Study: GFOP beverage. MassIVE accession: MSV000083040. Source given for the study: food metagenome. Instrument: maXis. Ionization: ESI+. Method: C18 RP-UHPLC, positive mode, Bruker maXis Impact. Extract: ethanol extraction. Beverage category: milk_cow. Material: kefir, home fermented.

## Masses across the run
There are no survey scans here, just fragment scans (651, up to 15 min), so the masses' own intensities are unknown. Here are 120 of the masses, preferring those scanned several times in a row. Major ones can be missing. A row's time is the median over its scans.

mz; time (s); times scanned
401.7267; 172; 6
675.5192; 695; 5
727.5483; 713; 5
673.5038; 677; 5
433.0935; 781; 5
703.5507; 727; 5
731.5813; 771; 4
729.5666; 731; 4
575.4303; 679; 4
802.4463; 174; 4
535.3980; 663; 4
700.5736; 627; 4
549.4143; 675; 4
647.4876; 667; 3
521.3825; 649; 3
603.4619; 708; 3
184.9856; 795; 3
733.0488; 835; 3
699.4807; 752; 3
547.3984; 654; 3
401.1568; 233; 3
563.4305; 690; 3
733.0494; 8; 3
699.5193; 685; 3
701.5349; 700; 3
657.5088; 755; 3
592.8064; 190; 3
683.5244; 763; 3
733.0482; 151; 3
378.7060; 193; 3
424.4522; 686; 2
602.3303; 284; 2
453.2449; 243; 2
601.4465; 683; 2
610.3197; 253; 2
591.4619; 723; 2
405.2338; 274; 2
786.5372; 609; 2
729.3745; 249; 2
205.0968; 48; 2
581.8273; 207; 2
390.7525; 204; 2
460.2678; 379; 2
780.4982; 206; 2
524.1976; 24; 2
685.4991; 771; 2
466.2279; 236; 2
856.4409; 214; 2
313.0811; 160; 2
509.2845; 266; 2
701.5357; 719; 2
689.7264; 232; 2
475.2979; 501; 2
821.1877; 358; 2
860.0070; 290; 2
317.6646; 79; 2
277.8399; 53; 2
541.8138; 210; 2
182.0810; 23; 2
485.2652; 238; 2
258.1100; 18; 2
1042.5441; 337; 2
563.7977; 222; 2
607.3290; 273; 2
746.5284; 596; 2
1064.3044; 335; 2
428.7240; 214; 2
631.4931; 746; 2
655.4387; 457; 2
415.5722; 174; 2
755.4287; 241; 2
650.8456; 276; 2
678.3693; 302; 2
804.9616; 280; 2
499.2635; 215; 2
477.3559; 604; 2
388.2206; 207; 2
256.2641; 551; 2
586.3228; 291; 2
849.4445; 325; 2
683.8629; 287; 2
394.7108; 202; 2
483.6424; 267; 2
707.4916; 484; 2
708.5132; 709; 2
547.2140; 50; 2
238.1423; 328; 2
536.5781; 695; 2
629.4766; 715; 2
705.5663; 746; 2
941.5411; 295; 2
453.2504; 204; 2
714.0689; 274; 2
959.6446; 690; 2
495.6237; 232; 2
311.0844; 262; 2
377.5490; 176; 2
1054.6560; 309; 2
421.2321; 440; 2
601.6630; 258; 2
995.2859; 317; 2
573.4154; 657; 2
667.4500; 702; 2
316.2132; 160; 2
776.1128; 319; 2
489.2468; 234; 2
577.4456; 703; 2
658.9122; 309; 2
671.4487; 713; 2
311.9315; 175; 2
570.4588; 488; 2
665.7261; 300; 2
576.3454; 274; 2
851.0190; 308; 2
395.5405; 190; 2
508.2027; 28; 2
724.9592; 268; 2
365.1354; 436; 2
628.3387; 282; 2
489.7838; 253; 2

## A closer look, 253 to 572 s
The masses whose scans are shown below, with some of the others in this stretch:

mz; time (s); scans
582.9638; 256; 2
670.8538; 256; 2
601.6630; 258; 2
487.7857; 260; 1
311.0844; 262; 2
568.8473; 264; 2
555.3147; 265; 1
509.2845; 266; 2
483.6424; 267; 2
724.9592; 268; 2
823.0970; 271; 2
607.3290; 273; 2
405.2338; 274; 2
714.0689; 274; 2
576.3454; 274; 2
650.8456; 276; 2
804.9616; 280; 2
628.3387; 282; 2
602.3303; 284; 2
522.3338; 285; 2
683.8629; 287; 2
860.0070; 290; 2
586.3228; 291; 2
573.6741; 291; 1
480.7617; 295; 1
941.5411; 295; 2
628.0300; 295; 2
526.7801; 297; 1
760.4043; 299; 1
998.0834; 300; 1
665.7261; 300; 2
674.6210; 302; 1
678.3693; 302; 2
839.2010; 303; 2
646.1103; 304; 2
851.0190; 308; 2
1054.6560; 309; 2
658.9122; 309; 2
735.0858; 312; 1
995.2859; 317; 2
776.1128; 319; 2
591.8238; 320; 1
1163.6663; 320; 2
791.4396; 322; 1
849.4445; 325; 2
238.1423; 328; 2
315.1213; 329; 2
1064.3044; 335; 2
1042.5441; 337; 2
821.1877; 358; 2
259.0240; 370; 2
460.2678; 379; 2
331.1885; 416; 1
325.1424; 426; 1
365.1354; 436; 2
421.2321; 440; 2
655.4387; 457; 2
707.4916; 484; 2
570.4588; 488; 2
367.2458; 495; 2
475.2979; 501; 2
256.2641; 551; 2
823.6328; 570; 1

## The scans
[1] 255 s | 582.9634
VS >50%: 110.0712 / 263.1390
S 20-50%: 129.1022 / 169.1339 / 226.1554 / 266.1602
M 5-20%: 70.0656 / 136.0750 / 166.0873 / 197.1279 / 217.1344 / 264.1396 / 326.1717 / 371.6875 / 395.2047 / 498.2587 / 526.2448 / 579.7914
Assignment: Small ions: 70.0656 C4H8N+. Often a marker: 70.0656 (proline immonium); isomers are possible. Formula: undetermined. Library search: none.

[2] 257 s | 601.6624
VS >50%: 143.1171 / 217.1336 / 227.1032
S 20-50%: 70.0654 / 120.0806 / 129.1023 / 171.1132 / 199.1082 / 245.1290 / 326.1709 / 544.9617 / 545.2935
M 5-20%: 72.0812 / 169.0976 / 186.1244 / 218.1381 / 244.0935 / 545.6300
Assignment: Small ions: 120.0806 C8H10N+, 72.0812 C4H10N+, 70.0654 C4H8N+. Often a marker: 120.0806 (phenylalanine immonium), 70.0654 (proline immonium); isomers are possible. Formula: undetermined. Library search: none.

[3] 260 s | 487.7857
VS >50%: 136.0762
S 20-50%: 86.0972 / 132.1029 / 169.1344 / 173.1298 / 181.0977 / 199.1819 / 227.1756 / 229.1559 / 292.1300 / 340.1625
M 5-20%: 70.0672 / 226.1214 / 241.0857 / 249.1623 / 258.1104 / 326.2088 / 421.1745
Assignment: Small ions: 132.1029 C6H14NO2+, 86.0972 C5H12N+. Often a marker: 86.0972 (leucine or isoleucine immonium); isomers are possible. Formula: undetermined. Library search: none.

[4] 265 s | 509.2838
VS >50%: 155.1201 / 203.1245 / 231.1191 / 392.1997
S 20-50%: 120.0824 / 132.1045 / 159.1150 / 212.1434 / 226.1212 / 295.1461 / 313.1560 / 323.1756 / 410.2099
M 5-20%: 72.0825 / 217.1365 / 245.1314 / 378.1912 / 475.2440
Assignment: Formula: undetermined. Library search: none.

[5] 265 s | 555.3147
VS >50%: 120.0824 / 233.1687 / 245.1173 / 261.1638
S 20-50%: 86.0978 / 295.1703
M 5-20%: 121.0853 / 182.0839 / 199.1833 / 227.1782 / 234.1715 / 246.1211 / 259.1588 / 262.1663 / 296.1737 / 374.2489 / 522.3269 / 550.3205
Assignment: Likely formula C30H42N4O6 ([M+H]+, ion C30H43N4O6+). (p = 0.96). Class: Polypeptides.
Annotated peaks:
- 374.2489: C26H32NO+
- 295.1703: C20H23O2+
- 261.1638: C20H21+
- 245.1173: C15H17O3+
- 227.1782: C17H23+
- 86.0978: C5H12N+
Structure candidates for C30H42N4O6 [M+H]+, most likely first:
- CC(C)CC(NC(=O)C(N)Cc1ccccc1)C(=O)NC(CC(C)C)C(=O)NC(Cc1ccc(O)cc1)C(=O)O (in silico): 0.07
- CCC(C)C(NC(=O)C(N)Cc1ccccc1)C(=O)NC(CC(C)C)C(=O)NC(Cc1ccc(O)cc1)C(=O)O (in silico): 0.04
- other: 0.89

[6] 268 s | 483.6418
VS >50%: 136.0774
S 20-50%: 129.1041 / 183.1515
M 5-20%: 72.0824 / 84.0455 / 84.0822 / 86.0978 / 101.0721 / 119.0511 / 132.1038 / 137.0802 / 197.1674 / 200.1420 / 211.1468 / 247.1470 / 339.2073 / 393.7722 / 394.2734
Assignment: Small ions: 101.0721 C4H9N2O+, 86.0978 C5H12N+, 84.0455 C4H6NO+. Often a marker: 86.0978 (leucine or isoleucine immonium); isomers are possible. Formula: undetermined. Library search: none.

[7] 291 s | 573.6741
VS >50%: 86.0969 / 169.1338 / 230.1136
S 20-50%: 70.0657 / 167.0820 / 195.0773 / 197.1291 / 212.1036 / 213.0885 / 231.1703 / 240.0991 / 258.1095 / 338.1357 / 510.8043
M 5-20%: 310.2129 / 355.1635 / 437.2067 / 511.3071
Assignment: Small ions: 86.0969 C5H12N+, 70.0657 C4H8N+. Often a marker: 86.0969 (leucine or isoleucine immonium), 70.0657 (proline immonium); isomers are possible. Formula: undetermined. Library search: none.

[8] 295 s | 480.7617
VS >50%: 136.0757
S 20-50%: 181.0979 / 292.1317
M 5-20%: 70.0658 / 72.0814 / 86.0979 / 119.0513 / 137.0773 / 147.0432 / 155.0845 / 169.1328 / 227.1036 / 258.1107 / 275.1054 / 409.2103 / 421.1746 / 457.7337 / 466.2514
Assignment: Small ions: 72.0814 C4H10N+, 70.0658 C4H8N+. Formula: undetermined. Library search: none.

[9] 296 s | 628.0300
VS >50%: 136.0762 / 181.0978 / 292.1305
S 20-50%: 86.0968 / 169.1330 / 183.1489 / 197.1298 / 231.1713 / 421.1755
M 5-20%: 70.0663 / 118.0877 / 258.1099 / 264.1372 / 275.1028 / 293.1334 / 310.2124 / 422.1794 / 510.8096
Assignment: Small ions: 86.0968 C5H12N+, 70.0663 C4H8N+. Often a marker: 86.0968 (leucine or isoleucine immonium); isomers are possible. Formula: undetermined. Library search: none.

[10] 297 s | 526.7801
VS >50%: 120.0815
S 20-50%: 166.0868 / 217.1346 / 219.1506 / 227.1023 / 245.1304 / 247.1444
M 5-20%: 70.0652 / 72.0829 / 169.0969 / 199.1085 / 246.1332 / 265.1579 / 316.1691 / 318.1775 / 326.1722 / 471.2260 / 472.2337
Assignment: Small ions: 120.0815 C8H10N+, 70.0652 C4H8N+. Often a marker: 120.0815 (phenylalanine immonium); isomers are possible. Formula: undetermined. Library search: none.

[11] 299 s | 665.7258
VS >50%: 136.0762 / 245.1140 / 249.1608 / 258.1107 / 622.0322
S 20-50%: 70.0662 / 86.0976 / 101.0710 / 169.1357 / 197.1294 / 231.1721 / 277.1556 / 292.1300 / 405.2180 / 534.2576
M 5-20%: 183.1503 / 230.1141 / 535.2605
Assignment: Small ions: 101.0710 C4H9N2O+, 86.0976 C5H12N+, 70.0662 C4H8N+. Often a marker: 86.0976 (leucine or isoleucine immonium), 70.0662 (proline immonium); isomers are possible. Formula: undetermined. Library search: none.

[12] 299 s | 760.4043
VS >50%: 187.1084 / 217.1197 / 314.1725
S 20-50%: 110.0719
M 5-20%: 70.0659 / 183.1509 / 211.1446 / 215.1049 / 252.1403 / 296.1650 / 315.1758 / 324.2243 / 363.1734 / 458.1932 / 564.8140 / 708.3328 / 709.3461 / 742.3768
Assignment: Small ions: 70.0659 C4H8N+. Formula: undetermined. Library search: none.

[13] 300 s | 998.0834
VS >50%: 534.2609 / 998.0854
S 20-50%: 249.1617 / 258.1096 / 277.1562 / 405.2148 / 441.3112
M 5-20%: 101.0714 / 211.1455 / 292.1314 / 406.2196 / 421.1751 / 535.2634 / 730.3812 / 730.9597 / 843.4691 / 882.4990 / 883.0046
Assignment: Small ions: 101.0714 C4H9N2O+. Formula: undetermined. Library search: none.

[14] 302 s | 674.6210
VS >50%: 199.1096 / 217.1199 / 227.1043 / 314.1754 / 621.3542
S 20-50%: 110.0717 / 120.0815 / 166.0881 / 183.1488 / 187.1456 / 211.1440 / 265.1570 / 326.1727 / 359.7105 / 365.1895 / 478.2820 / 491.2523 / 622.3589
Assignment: Small ions: 120.0815 C8H10N+. Often a marker: 120.0815 (phenylalanine immonium); isomers are possible. Formula: undetermined. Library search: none.

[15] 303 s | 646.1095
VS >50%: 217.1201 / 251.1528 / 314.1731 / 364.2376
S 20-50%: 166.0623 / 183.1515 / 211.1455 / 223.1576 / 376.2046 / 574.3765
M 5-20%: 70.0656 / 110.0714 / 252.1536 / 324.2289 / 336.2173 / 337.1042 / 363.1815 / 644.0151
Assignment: Small ions: 70.0656 C4H8N+. Formula: undetermined. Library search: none.

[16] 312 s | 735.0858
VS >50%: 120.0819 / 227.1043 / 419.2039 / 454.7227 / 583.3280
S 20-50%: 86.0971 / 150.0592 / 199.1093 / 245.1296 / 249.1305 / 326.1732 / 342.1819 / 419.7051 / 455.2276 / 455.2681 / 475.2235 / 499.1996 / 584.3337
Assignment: Small ions: 86.0971 C5H12N+. Often a marker: 86.0971 (leucine or isoleucine immonium); isomers are possible. Formula: undetermined. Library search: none.

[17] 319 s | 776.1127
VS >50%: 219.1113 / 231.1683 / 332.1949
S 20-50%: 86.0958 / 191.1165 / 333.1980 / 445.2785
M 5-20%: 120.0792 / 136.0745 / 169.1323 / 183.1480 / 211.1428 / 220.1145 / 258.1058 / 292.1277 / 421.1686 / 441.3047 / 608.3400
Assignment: Small ions: 86.0958 C5H12N+. Often a marker: 86.0958 (leucine or isoleucine immonium); isomers are possible. Formula: undetermined. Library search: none.

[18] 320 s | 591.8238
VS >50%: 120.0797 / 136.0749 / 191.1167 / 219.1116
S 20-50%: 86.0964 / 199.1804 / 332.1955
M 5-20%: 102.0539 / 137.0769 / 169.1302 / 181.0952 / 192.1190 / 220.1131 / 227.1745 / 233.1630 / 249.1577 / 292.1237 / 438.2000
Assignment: Small ions: 102.0539 C4H8NO2+, 86.0964 C5H12N+. Often a marker: 86.0964 (leucine or isoleucine immonium); isomers are possible. Formula: undetermined. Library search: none.

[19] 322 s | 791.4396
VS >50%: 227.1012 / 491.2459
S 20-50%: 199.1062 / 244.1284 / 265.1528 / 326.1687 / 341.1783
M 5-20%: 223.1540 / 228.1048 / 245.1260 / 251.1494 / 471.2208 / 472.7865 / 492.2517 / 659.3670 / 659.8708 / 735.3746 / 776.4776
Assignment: Precursor loses C4H8 to 735.3746. Formula: undetermined. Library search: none.

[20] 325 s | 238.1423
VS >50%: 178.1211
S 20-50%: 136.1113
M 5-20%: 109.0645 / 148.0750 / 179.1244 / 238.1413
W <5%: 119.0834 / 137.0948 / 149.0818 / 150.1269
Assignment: Likely formula C13H19NO3 ([M+H]+, ion C13H20NO3+). (p = 0.86).
Annotated peaks:
- 238.1413: precursor
- 178.1211: C11H16NO+ (C2H4O2 lost)
- 150.1269: C10H16N+ (C3H4O3 lost)
- 148.0750: C9H10NO+ (C4H10O2 lost)
- 137.0948: C9H13O+
- 136.1113: C9H14N+
- 109.0645: C7H9O+

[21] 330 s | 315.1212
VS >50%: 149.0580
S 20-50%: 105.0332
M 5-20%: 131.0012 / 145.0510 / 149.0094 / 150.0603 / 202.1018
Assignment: Ion formula C18H19O5+; adduct and structure open. A better scan would help confirm this. Much of the strong signal is not assigned to this ion.

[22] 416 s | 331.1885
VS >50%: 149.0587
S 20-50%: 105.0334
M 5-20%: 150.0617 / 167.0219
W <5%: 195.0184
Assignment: [M+Na]+ of C18H28O4; best candidate, uncertain: 2-(2-heptoxyethoxy)ethyl benzoate, CCCCCCCOCCOCCOC(=O)c1ccccc1. (p = 0.57).
Annotated peaks:
- 149.0587: C9H9O2+
- 105.0334: C7H5O+
Structure candidates for C18H28O4 [M+Na]+, most likely first:
- 2-(2-heptoxyethoxy)ethyl benzoate, CCCCCCCOCCOCCOC(=O)c1ccccc1: 0.57
- other: 0.43

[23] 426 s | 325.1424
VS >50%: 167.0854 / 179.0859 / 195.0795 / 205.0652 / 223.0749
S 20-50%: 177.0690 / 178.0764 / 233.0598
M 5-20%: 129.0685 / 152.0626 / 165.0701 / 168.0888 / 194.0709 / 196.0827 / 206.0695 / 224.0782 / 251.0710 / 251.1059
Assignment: Likely formula C20H20O4 ([M+H]+, ion C20H21O4+). A better scan would help confirm this. (p = 0.89).
Annotated peaks:
- 251.1059: C17H15O2+ (C3H6O2 lost)
- 251.0710: C16H11O3+ (C4H10O lost)
- 223.0749: C15H11O2+
- 205.0652: C15H9O+
- 195.0795: C14H11O+
- 179.0859: C14H11+
- 177.0690: C14H9+
- 167.0854: C13H11+
- 165.0701: C13H9+
- 129.0685: C10H9+
Structure candidates for C20H20O4 [M+H]+, most likely first:
- diethyl (E)-2,3-diphenylbut-2-enedioate, CCOC(=O)C(=C(C(=O)OCC)c1ccccc1)c1ccccc1: 0.28
- other: 0.72

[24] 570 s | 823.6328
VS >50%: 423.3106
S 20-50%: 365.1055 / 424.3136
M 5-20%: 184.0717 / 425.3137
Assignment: Ion formula probably C46H88NaO10+. (p = 0.81)

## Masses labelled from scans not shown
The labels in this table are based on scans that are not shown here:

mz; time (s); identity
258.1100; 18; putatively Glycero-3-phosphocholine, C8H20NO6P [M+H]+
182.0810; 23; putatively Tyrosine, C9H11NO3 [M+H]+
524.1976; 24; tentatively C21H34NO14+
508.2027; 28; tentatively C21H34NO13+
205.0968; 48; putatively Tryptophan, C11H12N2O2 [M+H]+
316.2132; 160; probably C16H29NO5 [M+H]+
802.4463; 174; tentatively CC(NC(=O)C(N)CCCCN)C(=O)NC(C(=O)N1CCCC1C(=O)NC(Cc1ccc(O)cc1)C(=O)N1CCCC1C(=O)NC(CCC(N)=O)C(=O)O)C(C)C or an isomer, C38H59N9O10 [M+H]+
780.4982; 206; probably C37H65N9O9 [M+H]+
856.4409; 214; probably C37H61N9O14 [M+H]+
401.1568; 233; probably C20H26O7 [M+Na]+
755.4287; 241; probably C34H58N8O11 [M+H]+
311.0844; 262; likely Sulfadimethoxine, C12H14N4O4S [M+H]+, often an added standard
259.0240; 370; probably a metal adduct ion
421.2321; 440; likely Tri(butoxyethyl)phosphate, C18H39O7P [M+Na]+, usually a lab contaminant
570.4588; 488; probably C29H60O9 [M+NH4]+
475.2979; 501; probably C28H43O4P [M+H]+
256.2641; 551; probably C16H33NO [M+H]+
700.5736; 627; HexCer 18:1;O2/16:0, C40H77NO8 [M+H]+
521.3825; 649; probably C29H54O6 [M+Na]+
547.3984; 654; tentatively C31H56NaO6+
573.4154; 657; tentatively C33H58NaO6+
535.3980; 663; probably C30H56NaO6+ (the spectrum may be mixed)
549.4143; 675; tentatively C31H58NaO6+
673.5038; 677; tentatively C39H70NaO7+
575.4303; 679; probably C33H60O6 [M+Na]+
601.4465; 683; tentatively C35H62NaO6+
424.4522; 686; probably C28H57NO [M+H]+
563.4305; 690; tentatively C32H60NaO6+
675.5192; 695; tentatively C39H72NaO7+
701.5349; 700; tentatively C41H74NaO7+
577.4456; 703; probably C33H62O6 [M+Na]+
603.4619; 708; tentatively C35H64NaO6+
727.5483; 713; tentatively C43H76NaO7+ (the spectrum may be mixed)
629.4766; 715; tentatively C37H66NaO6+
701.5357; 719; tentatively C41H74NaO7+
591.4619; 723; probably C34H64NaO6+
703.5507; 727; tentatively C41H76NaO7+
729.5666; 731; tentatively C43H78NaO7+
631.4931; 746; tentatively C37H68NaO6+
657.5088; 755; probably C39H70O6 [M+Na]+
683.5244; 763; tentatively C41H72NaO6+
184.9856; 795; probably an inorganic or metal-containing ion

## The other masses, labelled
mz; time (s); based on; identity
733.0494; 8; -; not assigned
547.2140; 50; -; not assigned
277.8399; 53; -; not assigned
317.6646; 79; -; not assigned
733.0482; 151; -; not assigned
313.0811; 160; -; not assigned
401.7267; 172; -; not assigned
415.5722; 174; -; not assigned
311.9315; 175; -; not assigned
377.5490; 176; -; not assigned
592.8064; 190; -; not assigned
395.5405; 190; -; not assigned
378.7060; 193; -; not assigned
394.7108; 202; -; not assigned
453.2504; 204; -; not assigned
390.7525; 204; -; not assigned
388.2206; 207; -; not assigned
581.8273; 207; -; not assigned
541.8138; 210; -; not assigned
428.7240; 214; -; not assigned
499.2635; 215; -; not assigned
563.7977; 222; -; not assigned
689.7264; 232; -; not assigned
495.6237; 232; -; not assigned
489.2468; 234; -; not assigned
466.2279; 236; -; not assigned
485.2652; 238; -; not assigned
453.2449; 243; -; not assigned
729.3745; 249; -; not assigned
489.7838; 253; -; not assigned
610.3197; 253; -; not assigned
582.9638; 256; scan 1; not assigned
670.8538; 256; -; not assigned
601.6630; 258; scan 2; not assigned
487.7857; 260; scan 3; not assigned
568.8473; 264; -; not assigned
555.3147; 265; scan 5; probably C30H42N4O6 [M+H]+
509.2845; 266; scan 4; not assigned
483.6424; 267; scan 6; not assigned
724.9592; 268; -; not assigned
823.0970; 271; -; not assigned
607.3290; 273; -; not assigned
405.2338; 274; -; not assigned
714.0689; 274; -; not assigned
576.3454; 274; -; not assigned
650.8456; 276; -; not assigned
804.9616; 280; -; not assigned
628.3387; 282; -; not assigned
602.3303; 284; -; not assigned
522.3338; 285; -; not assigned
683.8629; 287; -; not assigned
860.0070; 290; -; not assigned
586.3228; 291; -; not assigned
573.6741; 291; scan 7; not assigned
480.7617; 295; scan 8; not assigned
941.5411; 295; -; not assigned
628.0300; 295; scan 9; not assigned
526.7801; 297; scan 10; not assigned
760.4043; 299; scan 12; not assigned
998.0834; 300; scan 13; not assigned
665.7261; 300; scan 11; not assigned
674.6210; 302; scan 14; not assigned
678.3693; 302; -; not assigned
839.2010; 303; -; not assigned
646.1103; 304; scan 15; not assigned
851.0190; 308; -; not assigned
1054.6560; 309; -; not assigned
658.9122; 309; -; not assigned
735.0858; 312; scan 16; not assigned
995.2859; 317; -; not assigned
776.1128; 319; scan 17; not assigned
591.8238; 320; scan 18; not assigned
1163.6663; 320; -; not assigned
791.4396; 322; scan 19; not assigned
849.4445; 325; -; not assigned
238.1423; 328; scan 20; probably C13H19NO3 [M+H]+
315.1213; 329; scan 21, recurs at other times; probably C18H19O5+ (the spectrum may be mixed) (perhaps background, or a peak's tail)
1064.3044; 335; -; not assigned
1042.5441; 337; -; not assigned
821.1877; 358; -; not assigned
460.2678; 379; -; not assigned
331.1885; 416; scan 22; tentatively 2-(2-heptoxyethoxy)ethyl benzoate, C18H28O4 [M+Na]+, usually a lab contaminant
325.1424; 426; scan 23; probably C20H20O4 [M+H]+
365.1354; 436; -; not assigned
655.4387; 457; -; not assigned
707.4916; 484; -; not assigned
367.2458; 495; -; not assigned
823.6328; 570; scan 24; tentatively C46H88NaO10+
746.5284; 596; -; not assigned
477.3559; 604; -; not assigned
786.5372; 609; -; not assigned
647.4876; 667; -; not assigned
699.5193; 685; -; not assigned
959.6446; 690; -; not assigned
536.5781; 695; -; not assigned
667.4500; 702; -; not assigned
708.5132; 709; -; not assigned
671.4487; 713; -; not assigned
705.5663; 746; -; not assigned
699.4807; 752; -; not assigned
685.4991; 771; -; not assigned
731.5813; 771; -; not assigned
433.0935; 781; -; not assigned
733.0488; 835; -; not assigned